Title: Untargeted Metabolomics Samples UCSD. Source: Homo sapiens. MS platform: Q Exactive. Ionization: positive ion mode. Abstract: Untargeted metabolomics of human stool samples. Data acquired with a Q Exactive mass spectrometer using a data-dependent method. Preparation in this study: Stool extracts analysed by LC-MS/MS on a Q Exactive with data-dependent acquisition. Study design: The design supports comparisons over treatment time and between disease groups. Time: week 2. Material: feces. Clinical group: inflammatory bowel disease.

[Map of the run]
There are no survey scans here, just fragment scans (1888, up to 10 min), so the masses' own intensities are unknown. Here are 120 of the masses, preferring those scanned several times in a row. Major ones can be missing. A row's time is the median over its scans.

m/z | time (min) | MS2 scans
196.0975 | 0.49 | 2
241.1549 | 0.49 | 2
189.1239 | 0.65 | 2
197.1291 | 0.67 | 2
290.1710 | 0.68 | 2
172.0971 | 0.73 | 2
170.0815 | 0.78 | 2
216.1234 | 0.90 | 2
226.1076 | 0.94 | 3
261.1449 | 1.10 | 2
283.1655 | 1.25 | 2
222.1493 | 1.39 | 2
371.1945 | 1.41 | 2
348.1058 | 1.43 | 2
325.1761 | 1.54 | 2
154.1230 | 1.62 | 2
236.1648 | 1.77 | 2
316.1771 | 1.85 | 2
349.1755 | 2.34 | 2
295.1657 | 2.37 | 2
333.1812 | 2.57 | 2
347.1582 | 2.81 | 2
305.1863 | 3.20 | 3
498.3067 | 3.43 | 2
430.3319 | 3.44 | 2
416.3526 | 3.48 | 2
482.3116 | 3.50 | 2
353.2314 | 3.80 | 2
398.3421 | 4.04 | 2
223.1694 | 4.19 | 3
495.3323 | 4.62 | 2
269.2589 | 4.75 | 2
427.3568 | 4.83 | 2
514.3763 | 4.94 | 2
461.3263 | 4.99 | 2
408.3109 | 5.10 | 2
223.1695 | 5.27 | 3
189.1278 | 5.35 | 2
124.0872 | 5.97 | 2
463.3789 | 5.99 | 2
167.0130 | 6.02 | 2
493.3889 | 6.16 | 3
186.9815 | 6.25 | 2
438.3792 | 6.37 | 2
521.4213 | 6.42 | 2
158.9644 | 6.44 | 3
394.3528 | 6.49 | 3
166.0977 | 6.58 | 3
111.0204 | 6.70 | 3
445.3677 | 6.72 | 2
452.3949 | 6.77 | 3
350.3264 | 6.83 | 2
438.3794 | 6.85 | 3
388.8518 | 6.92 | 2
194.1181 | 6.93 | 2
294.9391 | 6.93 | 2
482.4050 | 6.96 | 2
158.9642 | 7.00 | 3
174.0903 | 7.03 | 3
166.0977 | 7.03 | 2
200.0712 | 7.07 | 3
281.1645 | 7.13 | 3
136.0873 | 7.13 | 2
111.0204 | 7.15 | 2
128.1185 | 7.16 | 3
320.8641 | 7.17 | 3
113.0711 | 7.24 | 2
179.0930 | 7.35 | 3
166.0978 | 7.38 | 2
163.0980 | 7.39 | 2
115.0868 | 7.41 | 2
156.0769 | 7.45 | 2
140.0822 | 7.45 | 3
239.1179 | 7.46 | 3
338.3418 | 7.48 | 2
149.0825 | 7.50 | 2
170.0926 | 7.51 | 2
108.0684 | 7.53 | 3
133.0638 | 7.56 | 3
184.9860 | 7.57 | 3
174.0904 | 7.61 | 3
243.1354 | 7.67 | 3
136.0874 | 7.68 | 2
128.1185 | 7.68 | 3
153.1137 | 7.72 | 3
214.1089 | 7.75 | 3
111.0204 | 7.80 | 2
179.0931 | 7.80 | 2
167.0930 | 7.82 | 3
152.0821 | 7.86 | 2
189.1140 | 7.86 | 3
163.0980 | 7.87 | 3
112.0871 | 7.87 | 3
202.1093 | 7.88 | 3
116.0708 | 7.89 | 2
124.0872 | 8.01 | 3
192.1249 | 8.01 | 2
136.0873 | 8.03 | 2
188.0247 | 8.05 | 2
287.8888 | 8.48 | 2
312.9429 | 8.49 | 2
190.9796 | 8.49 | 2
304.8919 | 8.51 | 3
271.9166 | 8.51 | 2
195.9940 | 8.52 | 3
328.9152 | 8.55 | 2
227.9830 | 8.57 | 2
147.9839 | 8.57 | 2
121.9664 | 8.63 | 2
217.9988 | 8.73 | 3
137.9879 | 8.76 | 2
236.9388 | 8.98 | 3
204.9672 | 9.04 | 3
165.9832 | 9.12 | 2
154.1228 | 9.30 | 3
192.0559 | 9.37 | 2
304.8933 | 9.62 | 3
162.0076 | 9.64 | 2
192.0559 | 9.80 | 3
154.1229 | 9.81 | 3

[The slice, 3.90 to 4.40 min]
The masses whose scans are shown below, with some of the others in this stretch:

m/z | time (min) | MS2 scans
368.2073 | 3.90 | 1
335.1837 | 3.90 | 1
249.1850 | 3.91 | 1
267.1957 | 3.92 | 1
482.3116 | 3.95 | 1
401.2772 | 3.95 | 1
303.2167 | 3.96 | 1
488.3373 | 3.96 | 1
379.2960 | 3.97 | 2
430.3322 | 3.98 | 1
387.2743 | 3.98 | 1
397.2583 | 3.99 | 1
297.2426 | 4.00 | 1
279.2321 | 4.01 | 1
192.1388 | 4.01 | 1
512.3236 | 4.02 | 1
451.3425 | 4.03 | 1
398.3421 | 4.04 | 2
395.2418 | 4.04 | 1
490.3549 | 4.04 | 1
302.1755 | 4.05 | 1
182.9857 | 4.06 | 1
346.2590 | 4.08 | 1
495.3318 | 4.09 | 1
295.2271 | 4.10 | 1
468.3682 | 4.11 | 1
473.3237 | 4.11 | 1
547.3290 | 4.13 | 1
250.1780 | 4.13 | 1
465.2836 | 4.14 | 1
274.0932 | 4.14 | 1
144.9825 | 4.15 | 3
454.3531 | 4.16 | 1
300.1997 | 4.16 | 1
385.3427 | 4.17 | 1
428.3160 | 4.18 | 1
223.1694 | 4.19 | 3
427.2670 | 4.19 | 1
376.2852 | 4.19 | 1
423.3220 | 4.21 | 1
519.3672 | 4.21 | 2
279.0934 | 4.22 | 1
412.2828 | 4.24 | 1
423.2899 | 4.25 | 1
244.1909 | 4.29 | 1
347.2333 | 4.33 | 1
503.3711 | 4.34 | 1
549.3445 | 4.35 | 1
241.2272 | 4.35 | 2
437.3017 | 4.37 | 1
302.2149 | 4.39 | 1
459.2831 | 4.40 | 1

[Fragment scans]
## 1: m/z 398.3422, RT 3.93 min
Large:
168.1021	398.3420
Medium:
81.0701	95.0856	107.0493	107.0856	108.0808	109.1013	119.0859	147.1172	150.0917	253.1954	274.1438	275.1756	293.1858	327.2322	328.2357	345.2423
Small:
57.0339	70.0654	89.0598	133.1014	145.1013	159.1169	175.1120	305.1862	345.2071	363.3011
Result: Best ion formula, uncertain: C27H44NO+. Another ion of the same compound would help confirm this.

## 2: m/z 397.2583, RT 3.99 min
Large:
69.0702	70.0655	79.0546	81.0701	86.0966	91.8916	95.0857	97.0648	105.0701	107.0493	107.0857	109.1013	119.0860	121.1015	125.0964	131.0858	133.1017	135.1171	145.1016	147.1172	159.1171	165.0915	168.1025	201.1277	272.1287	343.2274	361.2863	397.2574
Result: Mass differences fit 3 H2O to 343.2274. Small ions: 168.1025 C9H14NO2+, 165.0915 C10H13O2+, 159.1171 C12H15+, 147.1172 C11H15+, 145.1016 C11H13+, 135.1171 C10H15+, 133.1017 C10H13+, 131.0858 C10H11+, 125.0964 C8H13O+, 121.1015 C9H13+, 119.0860 C9H11+, 109.1013 C8H13+, 107.0857 C8H11+, 107.0493 C7H7O+, 105.0701 C8H9+, 97.0648 C6H9O+, 95.0857 C7H11+, 86.0966 C5H12N+, 81.0701 C6H9+, 79.0546 C6H7+, 70.0655 C4H8N+, 69.0702 C5H9+. Commonly read as 86.0966 (leucine or isoleucine immonium), 70.0655 (proline immonium), though other structures fit.

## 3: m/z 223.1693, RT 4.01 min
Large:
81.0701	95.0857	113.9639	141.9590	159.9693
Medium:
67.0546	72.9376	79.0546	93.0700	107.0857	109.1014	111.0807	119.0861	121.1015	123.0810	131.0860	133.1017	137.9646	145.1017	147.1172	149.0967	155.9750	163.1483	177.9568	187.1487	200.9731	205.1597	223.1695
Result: Best ion formula, uncertain: C14H23O2+. Much of the strong signal is not assigned to this ion.

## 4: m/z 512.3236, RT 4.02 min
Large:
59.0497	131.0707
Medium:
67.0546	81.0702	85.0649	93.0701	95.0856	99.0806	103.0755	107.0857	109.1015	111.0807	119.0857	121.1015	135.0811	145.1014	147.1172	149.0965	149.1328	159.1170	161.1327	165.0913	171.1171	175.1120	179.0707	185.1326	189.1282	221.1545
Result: Formula candidates: C27H46NO8+, score 0.32. Small ions: 171.1171 C13H15+, 161.1327 C12H17+, 159.1170 C12H15+, 149.1328 C11H17+, 149.0965 C10H13O+, 147.1172 C11H15+, 145.1014 C11H13+, 135.0811 C9H11O+, 131.0707 C6H11O3+, 121.1015 C9H13+, 119.0857 C9H11+, 111.0807 C7H11O+, 109.1015 C8H13+, 107.0857 C8H11+, 103.0755 C5H11O2+, 99.0806 C6H11O+, 95.0856 C7H11+, 93.0701 C7H9+, 85.0649 C5H9O+, 81.0702 C6H9+, 67.0546 C5H7+, 59.0497 C3H7O+.

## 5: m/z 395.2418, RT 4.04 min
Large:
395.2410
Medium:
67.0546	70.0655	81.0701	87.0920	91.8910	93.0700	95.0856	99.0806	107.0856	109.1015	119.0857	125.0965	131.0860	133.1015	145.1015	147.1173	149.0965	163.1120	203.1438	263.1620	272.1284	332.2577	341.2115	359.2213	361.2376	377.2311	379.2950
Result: Mass differences fit H2O to 377.2311, 2 H2O to 359.2213, 3 H2O to 341.2115. Small ions: 163.1120 C11H15O+, 149.0965 C10H13O+, 147.1173 C11H15+, 145.1015 C11H13+, 133.1015 C10H13+, 131.0860 C10H11+, 125.0965 C8H13O+, 119.0857 C9H11+, 109.1015 C8H13+, 107.0856 C8H11+, 99.0806 C6H11O+, 95.0856 C7H11+, 93.0700 C7H9+, 87.0920 C4H11N2+, 81.0701 C6H9+, 70.0655 C4H8N+, 67.0546 C5H7+. Commonly read as 70.0655 (proline immonium), though other structures fit.

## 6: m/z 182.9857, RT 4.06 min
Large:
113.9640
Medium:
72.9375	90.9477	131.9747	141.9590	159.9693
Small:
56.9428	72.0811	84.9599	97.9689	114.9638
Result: Reads as inorganic or metal-containing ion. (p = 0.80)

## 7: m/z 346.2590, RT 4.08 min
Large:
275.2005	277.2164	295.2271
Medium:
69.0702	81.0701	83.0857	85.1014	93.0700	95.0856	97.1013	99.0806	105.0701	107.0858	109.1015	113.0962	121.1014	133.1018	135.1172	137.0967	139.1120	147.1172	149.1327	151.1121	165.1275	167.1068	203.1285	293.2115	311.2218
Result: Composition C18H36NO5+; not identified further. (p = 0.99).
Fragment ions:
69.0702: C5H9+
81.0701: C6H9+
83.0857: C6H11+
85.1014: C6H13+
93.0700: C7H9+
95.0856: C7H11+
97.1013: C7H13+
99.0806: C6H11O+
105.0701: C8H9+
107.0858: C8H11+
109.1015: C8H13+
113.0962: C7H13O+
121.1014: C9H13+
133.1018: C10H13+
135.1172: C10H15+
137.0967: C9H13O+
139.1120: C9H15O+
147.1172: C11H15+
149.1327: C11H17+
151.1121: C10H15O+
165.1275: C11H17O+
167.1068: C10H15O2+
203.1285: C10H19O4+
275.2005: C18H27O2+
293.2115: C18H29O3+ (2 H2O + NH3 lost)
311.2218: C18H31O4+ (H2O + NH3 lost)

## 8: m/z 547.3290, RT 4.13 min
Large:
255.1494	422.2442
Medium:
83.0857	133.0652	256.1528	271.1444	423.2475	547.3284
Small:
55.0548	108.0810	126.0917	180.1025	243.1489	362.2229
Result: Ion C32H43N4O4+, likely [M+H]+ of C32H42N4O4; structure open. (p = 0.79). Class: Tetrapyrroles and derivatives.
Fragment ions:
55.0548: C4H7+
83.0857: C6H11+
133.0652: C9H9O+
255.1494: C16H19N2O+
271.1444: C16H19N2O2+
422.2442: C25H32N3O3+
547.3284: C32H43N4O4+ (precursor)

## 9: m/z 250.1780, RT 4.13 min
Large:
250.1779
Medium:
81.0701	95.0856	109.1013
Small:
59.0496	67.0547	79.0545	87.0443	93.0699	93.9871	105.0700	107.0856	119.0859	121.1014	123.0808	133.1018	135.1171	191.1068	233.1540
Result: Tentatively 13-aminotridec-8-enoic acid, NCCCCC=CCCCCCCC(=O)O or a related isomer (C13H25NO2, [M+Na]+). (p = 0.62). Class: Fatty Acyls. Another ion of the same compound would help confirm this.
Fragment ions:
59.0496: C3H7O+
67.0547: C5H7+
79.0545: C6H7+
81.0701: C6H9+
87.0443: C4H7O2+
93.0699: C7H9+
95.0856: C7H11+
105.0700: C8H9+
107.0856: C8H11+
109.1013: C8H13+
119.0859: C9H11+
121.1014: C9H13+
123.0808: C8H11O+
133.1018: C10H13+
135.1171: C10H15+
250.1779: C13H25NNaO2+ (precursor)

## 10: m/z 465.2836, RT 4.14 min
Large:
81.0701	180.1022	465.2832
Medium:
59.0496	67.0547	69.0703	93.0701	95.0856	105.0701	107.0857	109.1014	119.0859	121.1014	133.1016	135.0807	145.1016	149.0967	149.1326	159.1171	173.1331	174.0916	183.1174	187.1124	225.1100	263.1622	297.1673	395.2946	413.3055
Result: Small ions: 173.1331 C13H17+, 159.1171 C12H15+, 149.1326 C11H17+, 149.0967 C10H13O+, 145.1016 C11H13+, 135.0807 C9H11O+, 133.1016 C10H13+, 121.1014 C9H13+, 119.0859 C9H11+, 109.1014 C8H13+, 107.0857 C8H11+, 105.0701 C8H9+, 95.0856 C7H11+, 93.0701 C7H9+, 81.0701 C6H9+, 69.0703 C5H9+, 67.0547 C5H7+, 59.0496 C3H7O+.

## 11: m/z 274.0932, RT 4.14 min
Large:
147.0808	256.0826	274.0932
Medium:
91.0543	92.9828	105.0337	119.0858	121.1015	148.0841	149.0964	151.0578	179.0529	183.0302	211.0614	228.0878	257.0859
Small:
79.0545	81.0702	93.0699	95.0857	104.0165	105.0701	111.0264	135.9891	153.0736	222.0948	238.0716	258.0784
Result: Ion C12H20NO2S2+, likely [M+H]+ of C12H19NO2S2; structure open. (p = 0.79).
Fragment ions:
91.0543: C7H7+
92.9828: C2H5S2+
93.0699: C7H9+
105.0337: C7H5O+
119.0858: C9H11+
121.1015: C9H13+
147.0808: C10H11O+
149.0964: C10H13O+
151.0578: C9H11S+
179.0529: C10H11OS+
183.0302: C9H11S2+ (C3H9NO2 lost)
211.0614: C11H15S2+ (CH5NO2 lost)
228.0878: C11H18NS2+ (CH2O2 lost)
256.0826: C12H18NOS2+ (H2O lost)
274.0932: C12H20NO2S2+ (precursor)

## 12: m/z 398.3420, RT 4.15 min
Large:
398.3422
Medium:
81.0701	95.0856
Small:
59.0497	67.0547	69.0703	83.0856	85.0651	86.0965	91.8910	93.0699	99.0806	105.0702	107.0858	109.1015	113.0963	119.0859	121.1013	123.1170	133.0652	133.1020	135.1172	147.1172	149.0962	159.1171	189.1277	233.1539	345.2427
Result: Ion C27H44NO+, likely [M+H]+ of C27H43NO; structure open. (p = 0.85).
Fragment ions:
59.0497: C3H7O+
67.0547: C5H7+
69.0703: C5H9+
81.0701: C6H9+
83.0856: C6H11+
85.0651: C5H9O+
86.0965: C5H12N+
93.0699: C7H9+
95.0856: C7H11+
99.0806: C6H11O+
105.0702: C8H9+
107.0858: C8H11+
109.1015: C8H13+
113.0963: C7H13O+
119.0859: C9H11+
121.1013: C9H13+
123.1170: C9H15+
133.0652: C9H9O+
133.1020: C10H13+
135.1172: C10H15+
147.1172: C11H15+
149.0962: C10H13O+
159.1171: C12H15+
189.1277: C13H17O+
398.3422: C27H44NO+ (precursor)

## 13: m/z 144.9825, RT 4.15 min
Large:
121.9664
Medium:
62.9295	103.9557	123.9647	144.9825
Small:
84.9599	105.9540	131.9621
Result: Reads as inorganic or metal-containing ion. (p = 0.80)

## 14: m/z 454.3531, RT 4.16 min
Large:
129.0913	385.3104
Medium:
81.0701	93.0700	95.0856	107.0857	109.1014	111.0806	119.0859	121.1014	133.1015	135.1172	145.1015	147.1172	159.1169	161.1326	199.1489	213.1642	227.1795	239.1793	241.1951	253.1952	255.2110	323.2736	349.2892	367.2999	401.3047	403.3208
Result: Best ion formula, uncertain: C26H48NO5+.

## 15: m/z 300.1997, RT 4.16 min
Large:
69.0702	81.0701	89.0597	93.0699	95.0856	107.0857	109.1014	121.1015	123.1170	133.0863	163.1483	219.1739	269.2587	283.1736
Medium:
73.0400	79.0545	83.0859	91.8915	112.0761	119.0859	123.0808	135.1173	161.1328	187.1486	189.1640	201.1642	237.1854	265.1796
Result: Best ion formula, uncertain: C16H30NO2S+. (p = 0.83).
Fragment ions:
69.0702: C5H9+
79.0545: C6H7+
81.0701: C6H9+
83.0859: C6H11+
93.0699: C7H9+
95.0856: C7H11+
107.0857: C8H11+
109.1014: C8H13+
112.0761: C6H10NO+
119.0859: C9H11+
121.1015: C9H13+
123.0808: C8H11O+
123.1170: C9H15+
135.1173: C10H15+
161.1328: C12H17+
163.1483: C12H19+
187.1486: C14H19+
189.1640: C14H21+
201.1642: C15H21+
219.1739: C15H23O+
237.1854: C15H25O2+ (CH5NS lost)
283.1736: C16H27O2S+ (NH3 lost)

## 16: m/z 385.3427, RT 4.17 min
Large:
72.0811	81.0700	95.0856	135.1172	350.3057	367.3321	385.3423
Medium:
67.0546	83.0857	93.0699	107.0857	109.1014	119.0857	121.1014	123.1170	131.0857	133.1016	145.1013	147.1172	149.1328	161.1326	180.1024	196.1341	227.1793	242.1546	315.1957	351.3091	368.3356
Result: Ion C22H45N2O3+, likely [M+H]+ of C22H44N2O3; structure open. (p = 0.76).
Fragment ions:
67.0546: C5H7+
72.0811: C4H10N+
81.0700: C6H9+
83.0857: C6H11+
93.0699: C7H9+
95.0856: C7H11+
107.0857: C8H11+
109.1014: C8H13+
119.0857: C9H11+
121.1014: C9H13+
123.1170: C9H15+
131.0857: C10H11+
133.1016: C10H13+
135.1172: C10H15+
145.1013: C11H13+
147.1172: C11H15+
149.1328: C11H17+
161.1326: C12H17+
180.1024: C10H14NO2+
196.1341: C11H18NO2+
350.3057: C22H40NO2+ (H2O + NH3 lost)
367.3321: C22H43N2O2+ (H2O lost)
385.3423: C22H45N2O3+ (precursor)

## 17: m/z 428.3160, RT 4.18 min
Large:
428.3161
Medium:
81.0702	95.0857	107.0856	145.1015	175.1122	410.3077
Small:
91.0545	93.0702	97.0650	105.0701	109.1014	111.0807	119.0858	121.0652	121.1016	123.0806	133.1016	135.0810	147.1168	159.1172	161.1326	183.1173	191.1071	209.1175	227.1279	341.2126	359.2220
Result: Composition C27H42NO3+; not identified further. (p = 0.91).
Fragment ions:
81.0702: C6H9+
91.0545: C7H7+
93.0702: C7H9+
95.0857: C7H11+
97.0650: C6H9O+
105.0701: C8H9+
107.0856: C8H11+
109.1014: C8H13+
111.0807: C7H11O+
119.0858: C9H11+
121.0652: C8H9O+
121.1016: C9H13+
123.0806: C8H11O+
133.1016: C10H13+
135.0810: C9H11O+
145.1015: C11H13+
147.1168: C11H15+
159.1172: C12H15+
161.1326: C12H17+
175.1122: C12H15O+
183.1173: C14H15+
191.1071: C12H15O2+
209.1175: C12H17O3+
341.2126: C22H29O3+ (C5H13N lost)
410.3077: C27H40NO2+ (H2O lost)
428.3161: C27H42NO3+ (precursor)

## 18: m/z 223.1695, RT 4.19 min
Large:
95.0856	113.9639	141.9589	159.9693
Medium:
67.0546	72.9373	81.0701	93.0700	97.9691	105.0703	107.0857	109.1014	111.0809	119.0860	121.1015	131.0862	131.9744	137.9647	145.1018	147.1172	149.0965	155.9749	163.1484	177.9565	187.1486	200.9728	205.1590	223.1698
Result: Best ion formula, uncertain: C14H23O2+. Much of the strong signal is not assigned to this ion.

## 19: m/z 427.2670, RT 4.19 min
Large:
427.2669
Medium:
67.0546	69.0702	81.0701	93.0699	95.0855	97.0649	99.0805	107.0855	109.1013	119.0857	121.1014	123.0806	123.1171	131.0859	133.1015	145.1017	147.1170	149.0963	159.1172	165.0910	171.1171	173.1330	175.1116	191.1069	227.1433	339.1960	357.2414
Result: Small ions: 173.1330 C13H17+, 171.1171 C13H15+, 159.1172 C12H15+, 149.0963 C10H13O+, 147.1170 C11H15+, 145.1017 C11H13+, 133.1015 C10H13+, 131.0859 C10H11+, 123.1171 C9H15+, 123.0806 C8H11O+, 121.1014 C9H13+, 119.0857 C9H11+, 109.1013 C8H13+, 107.0855 C8H11+, 99.0805 C6H11O+, 97.0649 C6H9O+, 95.0855 C7H11+, 93.0699 C7H9+, 81.0701 C6H9+, 69.0702 C5H9+, 67.0546 C5H7+.

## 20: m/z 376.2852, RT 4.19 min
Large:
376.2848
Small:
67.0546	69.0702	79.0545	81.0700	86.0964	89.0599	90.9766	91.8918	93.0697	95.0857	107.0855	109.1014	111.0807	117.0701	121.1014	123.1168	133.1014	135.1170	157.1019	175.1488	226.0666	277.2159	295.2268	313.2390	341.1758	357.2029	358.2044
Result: Composition C23H38NO3+; not identified further. (p = 0.94).
Fragment ions:
67.0546: C5H7+
69.0702: C5H9+
79.0545: C6H7+
81.0700: C6H9+
86.0964: C5H12N+
93.0697: C7H9+
95.0857: C7H11+
107.0855: C8H11+
109.1014: C8H13+
111.0807: C7H11O+
117.0701: C9H9+
121.1014: C9H13+
123.1168: C9H15+
133.1014: C10H13+
135.1170: C10H15+
157.1019: C12H13+
175.1488: C13H19+
277.2159: C18H29O2+ (C5H9NO lost)
295.2268: C18H31O3+ (C5H7N lost)
376.2848: C23H38NO3+ (precursor)

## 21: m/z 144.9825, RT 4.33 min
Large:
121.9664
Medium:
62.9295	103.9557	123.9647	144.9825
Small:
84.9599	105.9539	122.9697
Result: Reads as inorganic or metal-containing ion. (p = 0.80)

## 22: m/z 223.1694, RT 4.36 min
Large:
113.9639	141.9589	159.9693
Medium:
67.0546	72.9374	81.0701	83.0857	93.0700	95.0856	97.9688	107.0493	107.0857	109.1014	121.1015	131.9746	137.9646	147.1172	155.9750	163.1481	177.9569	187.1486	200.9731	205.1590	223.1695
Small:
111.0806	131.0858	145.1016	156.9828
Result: Best ion formula, uncertain: C14H23O2+. Much of the strong signal is not assigned to this ion.

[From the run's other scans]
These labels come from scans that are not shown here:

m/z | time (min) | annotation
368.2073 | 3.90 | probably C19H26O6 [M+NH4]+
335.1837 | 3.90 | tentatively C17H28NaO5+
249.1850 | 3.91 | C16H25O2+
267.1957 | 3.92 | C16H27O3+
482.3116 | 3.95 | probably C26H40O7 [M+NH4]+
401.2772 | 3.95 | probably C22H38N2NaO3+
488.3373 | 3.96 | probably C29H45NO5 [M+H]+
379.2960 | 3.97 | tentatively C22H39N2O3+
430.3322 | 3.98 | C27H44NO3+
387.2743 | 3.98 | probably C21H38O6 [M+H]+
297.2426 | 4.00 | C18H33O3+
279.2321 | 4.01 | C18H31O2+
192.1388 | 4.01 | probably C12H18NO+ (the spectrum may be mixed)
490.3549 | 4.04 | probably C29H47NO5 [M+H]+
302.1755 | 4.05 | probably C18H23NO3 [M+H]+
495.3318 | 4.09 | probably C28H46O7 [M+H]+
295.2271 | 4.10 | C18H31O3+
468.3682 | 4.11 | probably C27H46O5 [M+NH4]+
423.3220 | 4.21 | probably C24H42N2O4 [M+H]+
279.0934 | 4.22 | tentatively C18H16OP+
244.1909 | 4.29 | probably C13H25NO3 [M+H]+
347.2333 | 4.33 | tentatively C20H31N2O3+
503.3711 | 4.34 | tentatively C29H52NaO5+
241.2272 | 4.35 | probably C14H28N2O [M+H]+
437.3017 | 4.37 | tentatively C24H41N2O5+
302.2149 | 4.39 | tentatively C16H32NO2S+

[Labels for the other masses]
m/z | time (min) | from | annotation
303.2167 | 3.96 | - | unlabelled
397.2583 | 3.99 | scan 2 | unlabelled
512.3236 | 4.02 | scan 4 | unlabelled
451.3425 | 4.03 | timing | probably [M+H]+ of the molecule that gives 468.3682 (C27H46O5)
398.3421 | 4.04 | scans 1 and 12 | probably C27H43NO [M+H]+
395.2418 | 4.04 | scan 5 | unlabelled
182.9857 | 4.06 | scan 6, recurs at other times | probably an inorganic or metal-containing ion (perhaps background, or a peak's tail)
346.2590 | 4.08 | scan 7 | C18H36NO5+
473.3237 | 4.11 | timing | probably [M+Na]+ of the molecule that gives 468.3682 (C27H46O5)
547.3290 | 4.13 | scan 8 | probably C32H42N4O4 [M+H]+
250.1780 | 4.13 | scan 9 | tentatively 13-aminotridec-8-enoic acid or an isomer, C13H25NO2 [M+Na]+
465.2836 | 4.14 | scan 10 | unlabelled
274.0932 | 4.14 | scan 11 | probably C12H19NO2S2 [M+H]+
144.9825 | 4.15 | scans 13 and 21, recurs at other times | probably an inorganic or metal-containing ion (perhaps background, or a peak's tail)
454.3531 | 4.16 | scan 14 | tentatively C26H48NO5+
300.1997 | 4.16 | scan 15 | tentatively C16H30NO2S+
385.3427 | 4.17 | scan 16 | probably C22H44N2O3 [M+H]+
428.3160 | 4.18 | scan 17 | C27H42NO3+
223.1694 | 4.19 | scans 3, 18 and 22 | tentatively C14H23O2+ (the spectrum may be mixed)
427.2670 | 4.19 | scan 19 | unlabelled
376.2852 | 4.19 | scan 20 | C23H38NO3+
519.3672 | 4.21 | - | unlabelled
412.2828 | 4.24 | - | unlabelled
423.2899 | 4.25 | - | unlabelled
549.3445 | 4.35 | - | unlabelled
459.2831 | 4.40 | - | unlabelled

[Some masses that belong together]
- At 4.11 min, 3 masses probably come from one molecule, C27H46O5: 468.3682 [M+NH4]+, 451.3425 [M+H]+ and 473.3237 [M+Na]+.